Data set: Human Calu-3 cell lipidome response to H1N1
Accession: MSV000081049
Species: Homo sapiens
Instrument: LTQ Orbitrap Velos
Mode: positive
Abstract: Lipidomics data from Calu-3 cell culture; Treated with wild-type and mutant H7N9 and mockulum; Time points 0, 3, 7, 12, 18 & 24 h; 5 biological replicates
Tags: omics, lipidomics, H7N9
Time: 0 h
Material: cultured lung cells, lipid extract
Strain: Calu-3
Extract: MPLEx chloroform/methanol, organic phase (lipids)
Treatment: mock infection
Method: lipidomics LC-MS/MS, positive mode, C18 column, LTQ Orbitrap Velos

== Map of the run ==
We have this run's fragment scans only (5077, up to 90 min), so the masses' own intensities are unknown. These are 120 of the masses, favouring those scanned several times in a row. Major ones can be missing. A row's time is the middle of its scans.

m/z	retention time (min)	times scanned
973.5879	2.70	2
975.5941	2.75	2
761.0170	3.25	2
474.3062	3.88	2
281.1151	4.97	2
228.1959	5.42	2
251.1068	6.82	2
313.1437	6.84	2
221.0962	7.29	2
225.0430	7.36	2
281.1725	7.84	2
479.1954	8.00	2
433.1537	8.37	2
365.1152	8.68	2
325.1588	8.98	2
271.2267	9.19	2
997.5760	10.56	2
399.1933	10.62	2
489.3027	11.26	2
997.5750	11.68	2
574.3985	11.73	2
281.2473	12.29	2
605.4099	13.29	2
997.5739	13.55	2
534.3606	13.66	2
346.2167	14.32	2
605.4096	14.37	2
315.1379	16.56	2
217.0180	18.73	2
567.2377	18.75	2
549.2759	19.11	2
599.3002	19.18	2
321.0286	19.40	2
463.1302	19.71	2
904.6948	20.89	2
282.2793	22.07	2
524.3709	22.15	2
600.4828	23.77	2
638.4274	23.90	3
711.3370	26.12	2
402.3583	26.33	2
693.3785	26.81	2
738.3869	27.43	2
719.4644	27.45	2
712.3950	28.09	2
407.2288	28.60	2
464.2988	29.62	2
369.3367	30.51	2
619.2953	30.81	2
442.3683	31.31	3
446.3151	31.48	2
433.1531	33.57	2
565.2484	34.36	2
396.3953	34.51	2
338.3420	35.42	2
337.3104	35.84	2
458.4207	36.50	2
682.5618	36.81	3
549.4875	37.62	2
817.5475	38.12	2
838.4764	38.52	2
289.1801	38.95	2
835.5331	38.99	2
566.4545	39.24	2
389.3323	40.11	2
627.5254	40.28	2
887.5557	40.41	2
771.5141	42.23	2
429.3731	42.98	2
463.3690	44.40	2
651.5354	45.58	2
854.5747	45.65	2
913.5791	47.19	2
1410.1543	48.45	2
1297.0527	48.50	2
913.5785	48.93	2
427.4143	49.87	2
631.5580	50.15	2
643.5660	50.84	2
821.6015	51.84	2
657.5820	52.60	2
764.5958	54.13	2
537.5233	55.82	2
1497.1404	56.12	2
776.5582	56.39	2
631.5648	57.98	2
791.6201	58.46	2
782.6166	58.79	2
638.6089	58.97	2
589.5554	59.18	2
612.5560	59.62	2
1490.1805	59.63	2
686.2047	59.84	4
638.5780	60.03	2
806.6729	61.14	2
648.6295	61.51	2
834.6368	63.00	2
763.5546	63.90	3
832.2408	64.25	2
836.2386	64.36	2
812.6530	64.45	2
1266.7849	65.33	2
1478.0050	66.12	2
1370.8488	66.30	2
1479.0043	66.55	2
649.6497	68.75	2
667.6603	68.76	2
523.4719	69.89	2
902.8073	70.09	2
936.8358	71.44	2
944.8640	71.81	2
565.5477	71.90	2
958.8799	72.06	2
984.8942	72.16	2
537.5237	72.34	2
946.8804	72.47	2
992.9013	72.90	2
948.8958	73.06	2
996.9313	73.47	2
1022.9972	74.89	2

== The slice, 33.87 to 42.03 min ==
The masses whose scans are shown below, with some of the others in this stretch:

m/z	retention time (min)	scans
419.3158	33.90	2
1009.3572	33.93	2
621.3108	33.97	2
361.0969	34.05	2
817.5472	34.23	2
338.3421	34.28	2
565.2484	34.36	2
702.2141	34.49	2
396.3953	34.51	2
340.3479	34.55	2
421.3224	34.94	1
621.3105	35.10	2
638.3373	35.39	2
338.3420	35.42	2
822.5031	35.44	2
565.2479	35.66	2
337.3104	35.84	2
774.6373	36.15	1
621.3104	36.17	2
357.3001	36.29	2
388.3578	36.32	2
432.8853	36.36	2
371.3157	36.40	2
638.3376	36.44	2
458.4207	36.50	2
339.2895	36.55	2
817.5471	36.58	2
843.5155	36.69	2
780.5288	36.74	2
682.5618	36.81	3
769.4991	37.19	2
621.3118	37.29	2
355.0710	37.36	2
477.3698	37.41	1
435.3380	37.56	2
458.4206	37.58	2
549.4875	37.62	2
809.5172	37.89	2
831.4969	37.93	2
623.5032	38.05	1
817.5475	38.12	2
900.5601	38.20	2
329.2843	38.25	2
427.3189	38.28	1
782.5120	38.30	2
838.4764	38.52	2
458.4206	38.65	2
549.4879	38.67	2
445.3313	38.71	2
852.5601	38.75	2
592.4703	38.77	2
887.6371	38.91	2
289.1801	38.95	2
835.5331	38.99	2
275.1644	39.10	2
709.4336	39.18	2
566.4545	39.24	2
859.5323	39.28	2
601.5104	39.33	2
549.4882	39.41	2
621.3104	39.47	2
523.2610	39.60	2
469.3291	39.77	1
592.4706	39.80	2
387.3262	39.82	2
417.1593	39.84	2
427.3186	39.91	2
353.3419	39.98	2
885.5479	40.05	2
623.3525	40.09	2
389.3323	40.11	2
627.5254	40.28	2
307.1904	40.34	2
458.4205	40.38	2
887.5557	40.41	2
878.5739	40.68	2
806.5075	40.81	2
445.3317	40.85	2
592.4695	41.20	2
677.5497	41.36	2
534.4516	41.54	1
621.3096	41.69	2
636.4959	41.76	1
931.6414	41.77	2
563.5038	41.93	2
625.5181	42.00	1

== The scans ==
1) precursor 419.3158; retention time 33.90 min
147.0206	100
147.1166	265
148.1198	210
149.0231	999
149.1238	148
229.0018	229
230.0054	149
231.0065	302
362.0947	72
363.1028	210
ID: Ion C26H43O4+, likely [M+H]+ of C26H42O4; structure open. Class: Benzene and substituted derivatives.
Assigned peaks: m/z 147.1166 C11H15+; m/z 149.0231 C8H5O3+

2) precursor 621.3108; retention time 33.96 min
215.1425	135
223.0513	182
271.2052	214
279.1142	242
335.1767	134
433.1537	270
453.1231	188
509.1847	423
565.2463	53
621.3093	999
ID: Ion C33H51O7P2+, likely [M+H]+ of C33H50O7P2; structure open. Class: Benzene and substituted derivatives.
Assigned peaks: m/z 215.1425 C15H19O+; m/z 223.0513 C11H12O3P+; m/z 271.2052 C19H27O+; m/z 279.1142 C15H20O3P+; m/z 335.1767 C19H28O3P+; m/z 433.1537 C19H31O7P2+; m/z 453.1231 C21H27O7P2+; m/z 509.1847 C25H35O7P2+; m/z 565.2463 C29H43O7P2+ loss of C4H8; m/z 621.3093 C33H51O7P2+ (precursor)

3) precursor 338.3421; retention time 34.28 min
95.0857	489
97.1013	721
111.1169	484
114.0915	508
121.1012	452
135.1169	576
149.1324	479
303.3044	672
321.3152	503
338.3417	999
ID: [M+H]+ of FA 22:1 amide, C22H43NO.
Assigned peaks: m/z 95.0857 C7H11+; m/z 97.1013 C7H13+; m/z 111.1169 C8H15+; m/z 114.0915 C6H12NO+; m/z 121.1012 C9H13+; m/z 135.1169 C10H15+; m/z 149.1324 C11H17+; m/z 303.3044 C22H39+ loss of H2O + NH3; m/z 321.3152 C22H41O+ loss of NH3; m/z 338.3417 C22H44NO+ (precursor)

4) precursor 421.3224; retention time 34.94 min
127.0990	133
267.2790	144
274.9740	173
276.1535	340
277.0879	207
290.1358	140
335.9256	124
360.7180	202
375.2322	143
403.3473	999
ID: Not annotated.

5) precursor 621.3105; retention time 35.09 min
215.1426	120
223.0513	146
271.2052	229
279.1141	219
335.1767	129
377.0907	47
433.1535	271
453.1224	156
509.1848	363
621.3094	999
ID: Ion C33H51O7P2+, likely [M+H]+ of C33H50O7P2; structure open. Class: Benzene and substituted derivatives.
Assigned peaks: m/z 215.1426 C15H19O+; m/z 223.0513 C11H12O3P+; m/z 271.2052 C19H27O+; m/z 279.1141 C15H20O3P+; m/z 335.1767 C19H28O3P+; m/z 377.0907 C15H23O7P2+; m/z 433.1535 C19H31O7P2+; m/z 453.1224 C21H27O7P2+; m/z 509.1848 C25H35O7P2+; m/z 621.3094 C33H51O7P2+ (precursor)

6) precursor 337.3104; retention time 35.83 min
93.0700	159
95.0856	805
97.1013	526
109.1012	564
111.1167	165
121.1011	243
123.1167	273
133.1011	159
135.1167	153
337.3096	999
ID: Ion C22H41O2+, likely [M+H]+ of C22H40O2; structure open.
Assigned peaks: m/z 93.0700 C7H9+; m/z 95.0856 C7H11+; m/z 97.1013 C7H13+; m/z 109.1012 C8H13+; m/z 111.1167 C8H15+; m/z 121.1011 C9H13+; m/z 123.1167 C9H15+; m/z 133.1011 C10H13+; m/z 135.1167 C10H15+; m/z 337.3096 C22H41O2+ (precursor)

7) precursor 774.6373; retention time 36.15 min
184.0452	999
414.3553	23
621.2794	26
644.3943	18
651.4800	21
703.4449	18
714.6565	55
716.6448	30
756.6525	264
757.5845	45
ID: Tentative composition C44H89NO7P+.

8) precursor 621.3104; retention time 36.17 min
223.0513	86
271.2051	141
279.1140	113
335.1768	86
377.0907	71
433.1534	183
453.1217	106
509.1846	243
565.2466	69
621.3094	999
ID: Ion C33H51O7P2+, likely [M+H]+ of C33H50O7P2; structure open. Class: Benzene and substituted derivatives.
Assigned peaks: m/z 223.0513 C11H12O3P+; m/z 271.2051 C19H27O+; m/z 279.1140 C15H20O3P+; m/z 335.1768 C19H28O3P+; m/z 377.0907 C15H23O7P2+; m/z 433.1534 C19H31O7P2+; m/z 453.1217 C21H27O7P2+; m/z 509.1846 C25H35O7P2+; m/z 565.2466 C29H43O7P2+ loss of C4H8; m/z 621.3094 C33H51O7P2+ (precursor)

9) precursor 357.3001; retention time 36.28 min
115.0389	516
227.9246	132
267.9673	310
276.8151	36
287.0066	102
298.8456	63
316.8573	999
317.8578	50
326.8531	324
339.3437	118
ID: Tentative composition C21H41O4+. Much of the strong signal is not assigned to this ion.

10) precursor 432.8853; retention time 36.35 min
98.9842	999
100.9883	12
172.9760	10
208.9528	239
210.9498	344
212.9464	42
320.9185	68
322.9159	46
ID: Reads as inorganic or metal-containing ion.

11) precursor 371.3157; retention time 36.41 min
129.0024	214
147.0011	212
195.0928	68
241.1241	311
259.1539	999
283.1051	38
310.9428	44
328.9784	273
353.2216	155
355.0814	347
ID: Composition C22H43O4+; not identified further. This scan alone may not settle the call. Much of the strong signal is not assigned to this ion.

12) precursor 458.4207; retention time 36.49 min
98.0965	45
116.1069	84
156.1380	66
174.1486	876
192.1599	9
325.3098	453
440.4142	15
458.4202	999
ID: Composition C27H56NO4+; not identified further. Class: Fatty Acyls.
Assigned peaks: m/z 98.0965 C6H12N+; m/z 116.1069 C6H14NO+; m/z 156.1380 C9H18NO+; m/z 174.1486 C9H20NO2+; m/z 325.3098 C21H41O2+; m/z 458.4202 C27H56NO4+ (precursor)

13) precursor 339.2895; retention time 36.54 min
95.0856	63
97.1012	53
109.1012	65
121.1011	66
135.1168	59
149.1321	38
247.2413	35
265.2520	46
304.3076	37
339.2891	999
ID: Composition C21H39O3+; not identified further.
Assigned peaks: m/z 95.0856 C7H11+; m/z 97.1012 C7H13+; m/z 109.1012 C8H13+; m/z 121.1011 C9H13+; m/z 135.1168 C10H15+; m/z 149.1321 C11H17+; m/z 247.2413 C18H31+ loss of C3H8O3; m/z 265.2520 C18H33O+ loss of C3H6O2; m/z 339.2891 C21H39O3+ (precursor)

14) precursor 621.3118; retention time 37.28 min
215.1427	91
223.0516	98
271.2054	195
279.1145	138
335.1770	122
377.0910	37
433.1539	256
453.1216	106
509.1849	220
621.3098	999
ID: Ion C33H51O7P2+, likely [M+H]+ of C33H50O7P2; structure open. Class: Benzene and substituted derivatives.
Assigned peaks: m/z 215.1427 C15H19O+; m/z 223.0516 C11H12O3P+; m/z 271.2054 C19H27O+; m/z 279.1145 C15H20O3P+; m/z 335.1770 C19H28O3P+; m/z 377.0910 C15H23O7P2+; m/z 433.1539 C19H31O7P2+; m/z 453.1216 C21H27O7P2+; m/z 509.1849 C25H35O7P2+; m/z 621.3098 C33H51O7P2+ (precursor)

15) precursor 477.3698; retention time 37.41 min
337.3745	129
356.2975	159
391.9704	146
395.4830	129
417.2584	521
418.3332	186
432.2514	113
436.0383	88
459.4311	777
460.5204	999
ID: Tentative composition C28H49N2O4+. This scan alone may not settle the call. Much of the strong signal is not assigned to this ion.

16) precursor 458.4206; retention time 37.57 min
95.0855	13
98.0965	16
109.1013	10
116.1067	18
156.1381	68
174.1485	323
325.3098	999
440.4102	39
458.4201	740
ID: Ion C27H56NO4+, likely [M+H]+ of C27H55NO4; structure open. Class: Fatty Acyls.
Assigned peaks: m/z 156.1381 C9H18NO+; m/z 174.1485 C9H20NO2+; m/z 325.3098 C21H41O2+; m/z 458.4201 C27H56NO4+ (precursor)
Chance of each structure for C27H55NO4 [M+H]+: CCCCCCCCCCCCCCCCCC(=O)OC(C)CN(CC(C)O)CC(C)O (in silico) 0.10; other 0.90

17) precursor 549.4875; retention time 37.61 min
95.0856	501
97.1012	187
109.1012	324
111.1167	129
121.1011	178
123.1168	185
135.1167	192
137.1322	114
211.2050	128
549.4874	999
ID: Composition C35H65O4+; not identified further. Class: Glycerolipids.
Assigned peaks: m/z 95.0856 C7H11+; m/z 97.1012 C7H13+; m/z 109.1012 C8H13+; m/z 111.1167 C8H15+; m/z 121.1011 C9H13+; m/z 123.1168 C9H15+; m/z 135.1167 C10H15+; m/z 137.1322 C10H17+; m/z 211.2050 C14H27O+; m/z 549.4874 C35H65O4+ (precursor)

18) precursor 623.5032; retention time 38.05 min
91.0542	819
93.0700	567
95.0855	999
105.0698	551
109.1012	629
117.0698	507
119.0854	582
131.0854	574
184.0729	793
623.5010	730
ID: Level 4: C41H67O4+.
Assigned peaks: m/z 91.0542 C7H7+; m/z 93.0700 C7H9+; m/z 95.0855 C7H11+; m/z 105.0698 C8H9+; m/z 109.1012 C8H13+; m/z 117.0698 C9H9+; m/z 119.0854 C9H11+; m/z 131.0854 C10H11+; m/z 623.5010 C41H67O4+ (precursor)

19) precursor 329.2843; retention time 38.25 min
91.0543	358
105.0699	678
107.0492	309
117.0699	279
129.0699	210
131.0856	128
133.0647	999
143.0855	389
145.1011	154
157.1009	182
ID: Composition C23H37O+; not identified further.
Assigned peaks: m/z 91.0543 C7H7+; m/z 105.0699 C8H9+; m/z 107.0492 C7H7O+; m/z 117.0699 C9H9+; m/z 129.0699 C10H9+; m/z 131.0856 C10H11+; m/z 133.0647 C9H9O+; m/z 143.0855 C11H11+; m/z 145.1011 C11H13+; m/z 157.1009 C12H13+

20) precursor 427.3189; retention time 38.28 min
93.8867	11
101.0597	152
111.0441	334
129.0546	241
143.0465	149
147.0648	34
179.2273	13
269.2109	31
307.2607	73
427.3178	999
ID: By mass alone: 129.0546 C6H9O3+, 111.0441 C6H7O2+, 101.0597 C5H9O2+. Formula candidates: C26H44NaO3+ 0.28.

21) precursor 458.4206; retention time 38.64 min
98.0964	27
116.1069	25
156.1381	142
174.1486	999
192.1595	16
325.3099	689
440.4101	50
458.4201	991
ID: Ion C27H56NO4+, likely [M+H]+ of C27H55NO4; structure open. Class: Fatty Acyls.
Assigned peaks: m/z 156.1381 C9H18NO+; m/z 174.1486 C9H20NO2+; m/z 325.3099 C21H41O2+; m/z 440.4101 C27H54NO3+ loss of H2O; m/z 458.4201 C27H56NO4+ (precursor)
Chance of each structure for C27H55NO4 [M+H]+: CCCCCCCCCCCCCCCCCC(=O)OC(C)CN(CC(C)O)CC(C)O (in silico) 0.10; other 0.90

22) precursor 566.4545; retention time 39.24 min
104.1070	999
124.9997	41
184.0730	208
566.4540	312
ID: Composition C30H65NO6P+; not identified further. Class: Glycerophospholipids.
Assigned peaks: m/z 104.1070 C5H14NO+; m/z 124.9997 C2H6O4P+; m/z 184.0730 C5H15NO4P+; m/z 566.4540 C30H65NO6P+ (precursor)

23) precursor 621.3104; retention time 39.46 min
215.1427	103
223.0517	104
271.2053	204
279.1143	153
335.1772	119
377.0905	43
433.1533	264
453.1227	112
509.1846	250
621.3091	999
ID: Ion C33H51O7P2+, likely [M+H]+ of C33H50O7P2; structure open. Class: Benzene and substituted derivatives.
Assigned peaks: m/z 215.1427 C15H19O+; m/z 223.0517 C11H12O3P+; m/z 271.2053 C19H27O+; m/z 279.1143 C15H20O3P+; m/z 335.1772 C19H28O3P+; m/z 377.0905 C15H23O7P2+; m/z 433.1533 C19H31O7P2+; m/z 453.1227 C21H27O7P2+; m/z 509.1846 C25H35O7P2+; m/z 621.3091 C33H51O7P2+ (precursor)

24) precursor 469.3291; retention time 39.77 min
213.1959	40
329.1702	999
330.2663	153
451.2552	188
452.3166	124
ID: Tentative composition C28H46NaO4+.

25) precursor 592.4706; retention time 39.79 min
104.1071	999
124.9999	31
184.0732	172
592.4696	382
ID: [M+H]+ of LPC O-24:1, C32H66NO6P.
Assigned peaks: m/z 104.1071 C5H14NO+; m/z 184.0732 C5H15NO4P+; m/z 592.4696 C32H67NO6P+ (precursor)

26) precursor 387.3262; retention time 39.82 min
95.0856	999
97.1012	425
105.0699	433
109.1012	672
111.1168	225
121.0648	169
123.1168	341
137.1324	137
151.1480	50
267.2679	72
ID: Composition C26H43O2+; not identified further.
Assigned peaks: m/z 95.0856 C7H11+; m/z 97.1012 C7H13+; m/z 105.0699 C8H9+; m/z 109.1012 C8H13+; m/z 111.1168 C8H15+; m/z 121.0648 C8H9O+; m/z 123.1168 C9H15+; m/z 137.1324 C10H17+; m/z 151.1480 C11H19+; m/z 267.2679 C18H35O+

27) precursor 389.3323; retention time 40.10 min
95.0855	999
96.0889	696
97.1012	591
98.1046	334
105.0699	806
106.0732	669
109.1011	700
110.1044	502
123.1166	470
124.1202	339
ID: By mass alone: 123.1166 C9H15+, 109.1011 C8H13+, 105.0699 C8H9+, 97.1012 C7H13+, 95.0855 C7H11+.

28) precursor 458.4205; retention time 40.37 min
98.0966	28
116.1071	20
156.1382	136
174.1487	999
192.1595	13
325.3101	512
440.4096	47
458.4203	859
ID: Ion C27H56NO4+, likely [M+H]+ of C27H55NO4; structure open. Class: Fatty Acyls.
Assigned peaks: m/z 156.1382 C9H18NO+; m/z 174.1487 C9H20NO2+; m/z 325.3101 C21H41O2+; m/z 440.4096 C27H54NO3+ loss of H2O; m/z 458.4203 C27H56NO4+ (precursor)
Chance of each structure for C27H55NO4 [M+H]+: CCCCCCCCCCCCCCCCCC(=O)OC(C)CN(CC(C)O)CC(C)O (in silico) 0.10; other 0.90

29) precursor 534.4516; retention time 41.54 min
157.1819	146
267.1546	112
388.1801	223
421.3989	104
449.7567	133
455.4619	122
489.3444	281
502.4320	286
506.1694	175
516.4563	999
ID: Tentative composition C33H60NO4+.

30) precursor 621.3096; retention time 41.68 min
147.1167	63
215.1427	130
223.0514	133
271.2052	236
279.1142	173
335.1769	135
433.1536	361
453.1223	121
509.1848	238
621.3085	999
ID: Ion C33H51O7P2+, likely [M+H]+ of C33H50O7P2; structure open.
Assigned peaks: m/z 147.1167 C11H15+; m/z 215.1427 C15H19O+; m/z 223.0514 C11H12O3P+; m/z 271.2052 C19H27O+; m/z 279.1142 C15H20O3P+; m/z 335.1769 C19H28O3P+; m/z 433.1536 C19H31O7P2+; m/z 453.1223 C21H27O7P2+; m/z 509.1848 C25H35O7P2+; m/z 621.3085 C33H51O7P2+ (precursor)

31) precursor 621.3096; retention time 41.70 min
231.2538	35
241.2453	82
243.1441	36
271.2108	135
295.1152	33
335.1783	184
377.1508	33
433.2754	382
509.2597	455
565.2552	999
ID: Composition C33H51O7P2+; not identified further. This scan alone may not settle the call.

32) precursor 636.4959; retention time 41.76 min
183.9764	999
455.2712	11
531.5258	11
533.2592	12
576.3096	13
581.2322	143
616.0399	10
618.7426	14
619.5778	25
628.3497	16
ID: Formula candidates: C34H71NO7P+ 0.19.

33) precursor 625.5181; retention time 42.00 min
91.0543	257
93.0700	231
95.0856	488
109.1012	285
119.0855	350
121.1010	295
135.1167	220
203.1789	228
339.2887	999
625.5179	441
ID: Ion C41H69O4+, likely [M+H-H2O]+ of C41H70O5; structure open.
Assigned peaks: m/z 91.0543 C7H7+; m/z 93.0700 C7H9+; m/z 95.0856 C7H11+; m/z 109.1012 C8H13+; m/z 119.0855 C9H11+; m/z 121.1010 C9H13+; m/z 135.1167 C10H15+; m/z 203.1789 C15H23+; m/z 339.2887 C21H39O3+; m/z 625.5179 C41H69O4+ (precursor)

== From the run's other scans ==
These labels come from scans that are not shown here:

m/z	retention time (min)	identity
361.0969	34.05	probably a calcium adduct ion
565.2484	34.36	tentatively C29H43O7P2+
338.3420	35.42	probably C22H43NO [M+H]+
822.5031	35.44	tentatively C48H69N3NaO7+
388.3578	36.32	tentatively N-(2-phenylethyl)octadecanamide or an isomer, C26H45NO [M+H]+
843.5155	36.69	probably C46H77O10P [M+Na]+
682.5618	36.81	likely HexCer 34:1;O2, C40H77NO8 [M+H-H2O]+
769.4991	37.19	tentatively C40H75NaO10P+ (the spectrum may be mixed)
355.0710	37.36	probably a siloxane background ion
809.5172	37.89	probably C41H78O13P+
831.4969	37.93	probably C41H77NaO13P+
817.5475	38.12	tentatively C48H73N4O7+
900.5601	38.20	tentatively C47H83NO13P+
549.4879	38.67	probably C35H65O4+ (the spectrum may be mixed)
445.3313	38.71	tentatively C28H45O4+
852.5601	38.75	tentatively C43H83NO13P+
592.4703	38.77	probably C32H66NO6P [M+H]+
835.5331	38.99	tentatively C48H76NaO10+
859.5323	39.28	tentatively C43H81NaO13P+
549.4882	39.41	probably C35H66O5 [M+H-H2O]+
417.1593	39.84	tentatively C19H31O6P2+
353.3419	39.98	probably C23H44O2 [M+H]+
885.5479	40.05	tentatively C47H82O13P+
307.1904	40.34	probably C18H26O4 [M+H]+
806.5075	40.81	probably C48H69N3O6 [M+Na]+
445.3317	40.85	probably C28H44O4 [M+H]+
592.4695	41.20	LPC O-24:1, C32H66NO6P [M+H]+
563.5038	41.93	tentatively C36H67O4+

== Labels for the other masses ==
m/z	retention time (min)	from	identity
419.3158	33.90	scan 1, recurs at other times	probably C26H42O4 [M+H]+ (perhaps background, or a peak's tail)
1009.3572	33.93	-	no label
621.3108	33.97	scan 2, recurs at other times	probably C33H50O7P2 [M+H]+ (perhaps background, or a peak's tail)
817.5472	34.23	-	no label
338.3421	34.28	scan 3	FA 22:1 amide, C22H43NO [M+H]+, usually a lab contaminant
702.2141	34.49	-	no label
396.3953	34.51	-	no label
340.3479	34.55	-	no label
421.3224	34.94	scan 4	no label
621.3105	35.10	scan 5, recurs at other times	probably C33H50O7P2 [M+H]+ (perhaps background, or a peak's tail)
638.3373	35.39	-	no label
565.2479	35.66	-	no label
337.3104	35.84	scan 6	probably C22H40O2 [M+H]+
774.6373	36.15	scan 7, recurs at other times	tentatively C44H89NO7P+ (perhaps background, or a peak's tail)
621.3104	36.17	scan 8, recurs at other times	probably C33H50O7P2 [M+H]+ (perhaps background, or a peak's tail)
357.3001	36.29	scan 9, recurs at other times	tentatively C21H41O4+ (the spectrum may be mixed) (perhaps background, or a peak's tail)
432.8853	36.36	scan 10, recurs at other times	probably an inorganic or metal-containing ion (perhaps background, or a peak's tail)
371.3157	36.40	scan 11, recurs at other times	probably C22H43O4+ (the spectrum may be mixed) (perhaps background, or a peak's tail)
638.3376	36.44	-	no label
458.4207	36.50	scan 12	C27H56NO4+
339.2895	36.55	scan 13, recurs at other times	C21H39O3+ (perhaps background, or a peak's tail)
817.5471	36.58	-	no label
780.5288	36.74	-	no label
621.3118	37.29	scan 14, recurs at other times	probably C33H50O7P2 [M+H]+ (perhaps background, or a peak's tail)
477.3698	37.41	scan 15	tentatively C28H49N2O4+ (the spectrum may be mixed)
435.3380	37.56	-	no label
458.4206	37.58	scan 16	probably C27H55NO4 [M+H]+
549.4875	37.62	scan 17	C35H65O4+
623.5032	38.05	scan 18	C41H67O4+
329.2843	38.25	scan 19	C23H37O+
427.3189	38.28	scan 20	no label
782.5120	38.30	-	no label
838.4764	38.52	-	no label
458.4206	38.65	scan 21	probably C27H55NO4 [M+H]+
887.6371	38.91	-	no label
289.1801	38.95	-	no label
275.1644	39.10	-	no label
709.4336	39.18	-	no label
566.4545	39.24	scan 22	C30H65NO6P+
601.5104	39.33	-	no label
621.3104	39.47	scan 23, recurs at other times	probably C33H50O7P2 [M+H]+ (perhaps background, or a peak's tail)
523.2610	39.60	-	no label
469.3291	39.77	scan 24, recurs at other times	tentatively C28H46NaO4+ (perhaps background, or a peak's tail)
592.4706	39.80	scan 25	LPC O-24:1, C32H66NO6P [M+H]+
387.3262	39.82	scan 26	C26H43O2+
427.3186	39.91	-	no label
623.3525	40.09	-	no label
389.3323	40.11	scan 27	no label
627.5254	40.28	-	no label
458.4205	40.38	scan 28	probably C27H55NO4 [M+H]+
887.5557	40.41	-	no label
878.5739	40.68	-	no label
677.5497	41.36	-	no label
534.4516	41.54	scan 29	tentatively C33H60NO4+
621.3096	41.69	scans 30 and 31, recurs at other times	probably C33H50O7P2 [M+H]+ (perhaps background, or a peak's tail)
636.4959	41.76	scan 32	no label
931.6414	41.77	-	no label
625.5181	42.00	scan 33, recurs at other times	probably C41H70O5 [M+H-H2O]+ (perhaps background, or a peak's tail)